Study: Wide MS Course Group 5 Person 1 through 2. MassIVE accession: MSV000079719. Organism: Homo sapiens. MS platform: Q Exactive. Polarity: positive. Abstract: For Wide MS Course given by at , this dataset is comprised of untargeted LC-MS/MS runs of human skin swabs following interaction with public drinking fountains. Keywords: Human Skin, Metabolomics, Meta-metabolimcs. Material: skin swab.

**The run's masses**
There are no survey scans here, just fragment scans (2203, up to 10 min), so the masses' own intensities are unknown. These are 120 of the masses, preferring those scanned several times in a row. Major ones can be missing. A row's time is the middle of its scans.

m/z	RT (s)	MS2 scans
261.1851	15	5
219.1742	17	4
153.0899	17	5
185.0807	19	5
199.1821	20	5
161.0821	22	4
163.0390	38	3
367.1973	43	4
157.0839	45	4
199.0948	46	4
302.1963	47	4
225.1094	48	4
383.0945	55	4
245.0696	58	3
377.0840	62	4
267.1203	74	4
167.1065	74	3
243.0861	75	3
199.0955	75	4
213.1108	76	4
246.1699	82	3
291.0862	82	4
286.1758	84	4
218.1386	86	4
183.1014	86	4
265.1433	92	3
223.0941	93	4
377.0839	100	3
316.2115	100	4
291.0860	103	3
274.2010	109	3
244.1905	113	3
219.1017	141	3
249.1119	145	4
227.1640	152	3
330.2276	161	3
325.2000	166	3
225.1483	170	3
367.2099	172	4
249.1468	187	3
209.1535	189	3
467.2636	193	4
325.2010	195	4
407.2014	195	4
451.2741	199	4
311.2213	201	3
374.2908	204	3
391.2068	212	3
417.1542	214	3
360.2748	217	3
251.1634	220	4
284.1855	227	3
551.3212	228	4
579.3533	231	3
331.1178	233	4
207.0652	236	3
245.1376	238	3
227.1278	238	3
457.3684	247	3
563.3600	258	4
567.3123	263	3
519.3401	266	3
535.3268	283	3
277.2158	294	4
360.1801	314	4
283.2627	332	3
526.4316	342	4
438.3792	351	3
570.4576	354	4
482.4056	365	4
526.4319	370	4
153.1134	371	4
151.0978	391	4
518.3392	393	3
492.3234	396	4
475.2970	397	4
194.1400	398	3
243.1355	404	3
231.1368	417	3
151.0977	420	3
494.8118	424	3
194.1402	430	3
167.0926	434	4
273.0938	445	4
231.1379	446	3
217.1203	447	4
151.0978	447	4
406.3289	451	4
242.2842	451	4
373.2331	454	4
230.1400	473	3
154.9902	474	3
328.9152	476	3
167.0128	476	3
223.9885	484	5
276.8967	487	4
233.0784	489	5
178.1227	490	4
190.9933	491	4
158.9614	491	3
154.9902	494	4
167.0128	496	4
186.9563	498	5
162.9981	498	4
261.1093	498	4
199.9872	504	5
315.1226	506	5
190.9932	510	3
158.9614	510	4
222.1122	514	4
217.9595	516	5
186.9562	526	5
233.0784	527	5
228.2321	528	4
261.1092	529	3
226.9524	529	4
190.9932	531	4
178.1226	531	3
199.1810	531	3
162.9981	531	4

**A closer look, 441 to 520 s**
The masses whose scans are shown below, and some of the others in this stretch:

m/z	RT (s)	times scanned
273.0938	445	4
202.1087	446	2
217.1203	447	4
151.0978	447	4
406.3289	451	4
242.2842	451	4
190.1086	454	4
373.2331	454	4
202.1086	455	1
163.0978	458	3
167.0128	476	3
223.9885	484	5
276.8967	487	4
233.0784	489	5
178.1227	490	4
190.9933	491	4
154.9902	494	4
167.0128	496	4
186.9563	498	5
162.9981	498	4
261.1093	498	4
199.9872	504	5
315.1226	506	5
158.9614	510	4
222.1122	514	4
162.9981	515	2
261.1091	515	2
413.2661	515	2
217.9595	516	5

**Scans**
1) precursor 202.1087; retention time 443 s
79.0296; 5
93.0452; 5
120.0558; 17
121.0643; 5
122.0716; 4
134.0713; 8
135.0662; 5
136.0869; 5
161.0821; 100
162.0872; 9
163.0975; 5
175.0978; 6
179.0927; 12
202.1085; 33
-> The ion is C10H12N5+. (p = 0.99).
Peak formulas, by exact mass: 79.0296 C4H3N2+ (loss of C6H9N3) | 93.0452 C5H5N2+ (loss of C5H7N3) | 120.0558 C6H6N3+ (loss of C4H6N2) | 122.0716 C6H8N3+ (loss of C4H4N2) | 134.0713 C7H8N3+ (loss of C3H4N2) | 136.0869 C7H10N3+ (loss of C3H2N2) | 161.0821 C8H9N4+ (loss of C2H3N) | 163.0975 C8H11N4+ (loss of C2HN) | 175.0978 C9H11N4+ (loss of HCN) | 202.1085 C10H12N5+ (precursor)

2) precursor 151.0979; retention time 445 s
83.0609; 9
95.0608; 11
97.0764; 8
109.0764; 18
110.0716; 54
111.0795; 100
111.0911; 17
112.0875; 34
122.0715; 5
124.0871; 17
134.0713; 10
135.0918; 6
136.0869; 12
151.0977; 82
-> The ion is C7H11N4+. (p = 0.99).
Peak formulas, by exact mass: 83.0609 C4H7N2+ (loss of C3H4N2) | 95.0608 C5H7N2+ (loss of C2H4N2) | 97.0764 C5H9N2+ (loss of C2H2N2) | 109.0764 C6H9N2+ (loss of CH2N2) | 110.0716 C5H8N3+ (loss of C2H3N) | 111.0911 C6H11N2+ (loss of CN2) | 112.0875 C5H10N3+ (loss of C2HN) | 122.0715 C6H8N3+ (loss of CH3N) | 124.0871 C6H10N3+ (loss of HCN) | 134.0713 C7H8N3+ (loss of NH3) | 151.0977 C7H11N4+ (precursor)

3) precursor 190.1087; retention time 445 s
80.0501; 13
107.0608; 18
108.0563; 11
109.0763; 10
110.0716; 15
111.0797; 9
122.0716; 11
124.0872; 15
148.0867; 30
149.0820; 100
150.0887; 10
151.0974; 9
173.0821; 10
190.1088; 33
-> The ion is C9H12N5+. (p = 0.97).
Peak formulas, by exact mass: 80.0501 C5H6N+ (loss of C4H6N4) | 107.0608 C6H7N2+ (loss of C3H5N3) | 108.0563 C5H6N3+ (loss of C4H6N2) | 109.0763 C6H9N2+ (loss of C3H3N3) | 110.0716 C5H8N3+ (loss of C4H4N2) | 122.0716 C6H8N3+ (loss of C3H4N2) | 124.0872 C6H10N3+ (loss of C3H2N2) | 148.0867 C8H10N3+ (loss of CH2N2) | 149.0820 C7H9N4+ (loss of C2H3N) | 151.0974 C7H11N4+ (loss of C2HN) | 173.0821 C9H9N4+ (loss of NH3) | 190.1088 C9H12N5+ (precursor)

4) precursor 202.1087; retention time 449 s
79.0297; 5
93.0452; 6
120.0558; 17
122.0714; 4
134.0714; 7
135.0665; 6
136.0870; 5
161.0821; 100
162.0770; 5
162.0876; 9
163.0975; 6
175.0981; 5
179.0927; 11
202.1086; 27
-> The ion is C10H12N5+. (p = 0.99).
Peak formulas, by exact mass: 79.0297 C4H3N2+ (loss of C6H9N3) | 93.0452 C5H5N2+ (loss of C5H7N3) | 120.0558 C6H6N3+ (loss of C4H6N2) | 122.0714 C6H8N3+ (loss of C4H4N2) | 134.0714 C7H8N3+ (loss of C3H4N2) | 136.0870 C7H10N3+ (loss of C3H2N2) | 161.0821 C8H9N4+ (loss of C2H3N) | 162.0770 C7H8N5+ (loss of C3H4) | 163.0975 C8H11N4+ (loss of C2HN) | 175.0981 C9H11N4+ (loss of HCN) | 202.1086 C10H12N5+ (precursor)

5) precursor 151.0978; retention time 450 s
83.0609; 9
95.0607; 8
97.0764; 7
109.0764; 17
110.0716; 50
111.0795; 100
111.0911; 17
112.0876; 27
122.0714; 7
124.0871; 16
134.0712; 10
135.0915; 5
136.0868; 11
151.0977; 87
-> The ion is C7H11N4+. (p = 0.99).
Peak formulas, by exact mass: 83.0609 C4H7N2+ (loss of C3H4N2) | 95.0607 C5H7N2+ (loss of C2H4N2) | 97.0764 C5H9N2+ (loss of C2H2N2) | 109.0764 C6H9N2+ (loss of CH2N2) | 110.0716 C5H8N3+ (loss of C2H3N) | 111.0911 C6H11N2+ (loss of CN2) | 112.0876 C5H10N3+ (loss of C2HN) | 122.0714 C6H8N3+ (loss of CH3N) | 124.0871 C6H10N3+ (loss of HCN) | 134.0712 C7H8N3+ (loss of NH3) | 151.0977 C7H11N4+ (precursor)

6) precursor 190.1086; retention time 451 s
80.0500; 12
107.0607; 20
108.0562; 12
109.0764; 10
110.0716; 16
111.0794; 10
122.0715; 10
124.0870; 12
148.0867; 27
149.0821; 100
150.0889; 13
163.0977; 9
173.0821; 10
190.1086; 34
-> The ion is C9H12N5+. (p = 0.97).
Peak formulas, by exact mass: 80.0500 C5H6N+ (loss of C4H6N4) | 107.0607 C6H7N2+ (loss of C3H5N3) | 108.0562 C5H6N3+ (loss of C4H6N2) | 109.0764 C6H9N2+ (loss of C3H3N3) | 110.0716 C5H8N3+ (loss of C4H4N2) | 122.0715 C6H8N3+ (loss of C3H4N2) | 124.0870 C6H10N3+ (loss of C3H2N2) | 148.0867 C8H10N3+ (loss of CH2N2) | 149.0821 C7H9N4+ (loss of C2H3N) | 163.0977 C8H11N4+ (loss of HCN) | 173.0821 C9H9N4+ (loss of NH3) | 190.1086 C9H12N5+ (precursor)

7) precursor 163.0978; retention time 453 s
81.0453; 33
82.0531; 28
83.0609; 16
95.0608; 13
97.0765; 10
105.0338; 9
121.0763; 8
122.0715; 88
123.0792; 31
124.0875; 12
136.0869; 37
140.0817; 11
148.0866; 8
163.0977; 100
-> The ion is C8H11N4+. (p = 1.00).
Peak formulas, by exact mass: 81.0453 C4H5N2+ (loss of C4H6N2) | 83.0609 C4H7N2+ (loss of C4H4N2) | 95.0608 C5H7N2+ (loss of C3H4N2) | 97.0765 C5H9N2+ (loss of C3H2N2) | 121.0763 C7H9N2+ (loss of CH2N2) | 122.0715 C6H8N3+ (loss of C2H3N) | 124.0875 C6H10N3+ (loss of C2HN) | 136.0869 C7H10N3+ (loss of HCN) | 163.0977 C8H11N4+ (precursor)

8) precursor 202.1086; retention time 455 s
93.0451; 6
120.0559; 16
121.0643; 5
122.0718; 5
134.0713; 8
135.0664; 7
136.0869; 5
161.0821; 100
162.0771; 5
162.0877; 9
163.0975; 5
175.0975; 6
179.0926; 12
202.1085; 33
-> The ion is C10H12N5+. (p = 0.99).
Peak formulas, by exact mass: 93.0451 C5H5N2+ (loss of C5H7N3) | 120.0559 C6H6N3+ (loss of C4H6N2) | 122.0718 C6H8N3+ (loss of C4H4N2) | 134.0713 C7H8N3+ (loss of C3H4N2) | 136.0869 C7H10N3+ (loss of C3H2N2) | 161.0821 C8H9N4+ (loss of C2H3N) | 162.0771 C7H8N5+ (loss of C3H4) | 163.0975 C8H11N4+ (loss of C2HN) | 175.0975 C9H11N4+ (loss of HCN) | 202.1085 C10H12N5+ (precursor)

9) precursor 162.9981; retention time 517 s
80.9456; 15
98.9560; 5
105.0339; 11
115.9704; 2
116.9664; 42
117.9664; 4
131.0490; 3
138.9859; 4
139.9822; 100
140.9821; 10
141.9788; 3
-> Likely inorganic or metal-containing ion. (p = 0.80)

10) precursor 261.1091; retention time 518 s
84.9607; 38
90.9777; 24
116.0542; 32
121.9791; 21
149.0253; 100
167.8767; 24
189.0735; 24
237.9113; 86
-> Likely inorganic or metal-containing ion. A better scan would help confirm this. (p = 0.78)

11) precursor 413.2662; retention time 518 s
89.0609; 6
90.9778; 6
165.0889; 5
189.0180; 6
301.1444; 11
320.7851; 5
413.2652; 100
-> The ion is C24H38NaO4+.

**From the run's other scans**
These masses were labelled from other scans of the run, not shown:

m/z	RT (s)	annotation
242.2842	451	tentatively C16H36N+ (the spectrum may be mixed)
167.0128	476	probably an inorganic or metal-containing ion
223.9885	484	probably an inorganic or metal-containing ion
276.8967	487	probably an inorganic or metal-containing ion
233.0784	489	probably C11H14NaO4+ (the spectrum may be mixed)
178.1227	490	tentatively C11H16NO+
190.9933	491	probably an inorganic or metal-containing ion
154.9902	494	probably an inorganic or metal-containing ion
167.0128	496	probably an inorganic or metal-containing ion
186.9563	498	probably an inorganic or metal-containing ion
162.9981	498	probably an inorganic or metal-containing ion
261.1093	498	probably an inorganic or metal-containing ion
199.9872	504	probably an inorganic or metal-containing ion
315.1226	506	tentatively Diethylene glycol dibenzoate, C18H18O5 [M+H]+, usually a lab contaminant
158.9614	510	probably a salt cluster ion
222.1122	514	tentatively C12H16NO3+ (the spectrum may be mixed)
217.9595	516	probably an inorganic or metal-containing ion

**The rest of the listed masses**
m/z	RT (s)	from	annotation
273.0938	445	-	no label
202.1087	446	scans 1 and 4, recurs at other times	C10H12N5+ (perhaps background, or a peak's tail)
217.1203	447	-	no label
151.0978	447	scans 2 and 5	C7H11N4+
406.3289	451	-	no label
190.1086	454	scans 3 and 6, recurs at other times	C9H12N5+ (perhaps background, or a peak's tail)
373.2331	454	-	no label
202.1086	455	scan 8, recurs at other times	C10H12N5+ (perhaps background, or a peak's tail)
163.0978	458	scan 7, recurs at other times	C8H11N4+ (perhaps background, or a peak's tail)
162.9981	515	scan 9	probably an inorganic or metal-containing ion
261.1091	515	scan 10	probably an inorganic or metal-containing ion
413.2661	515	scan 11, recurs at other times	probably C24H38NaO4+ (perhaps background, or a peak's tail)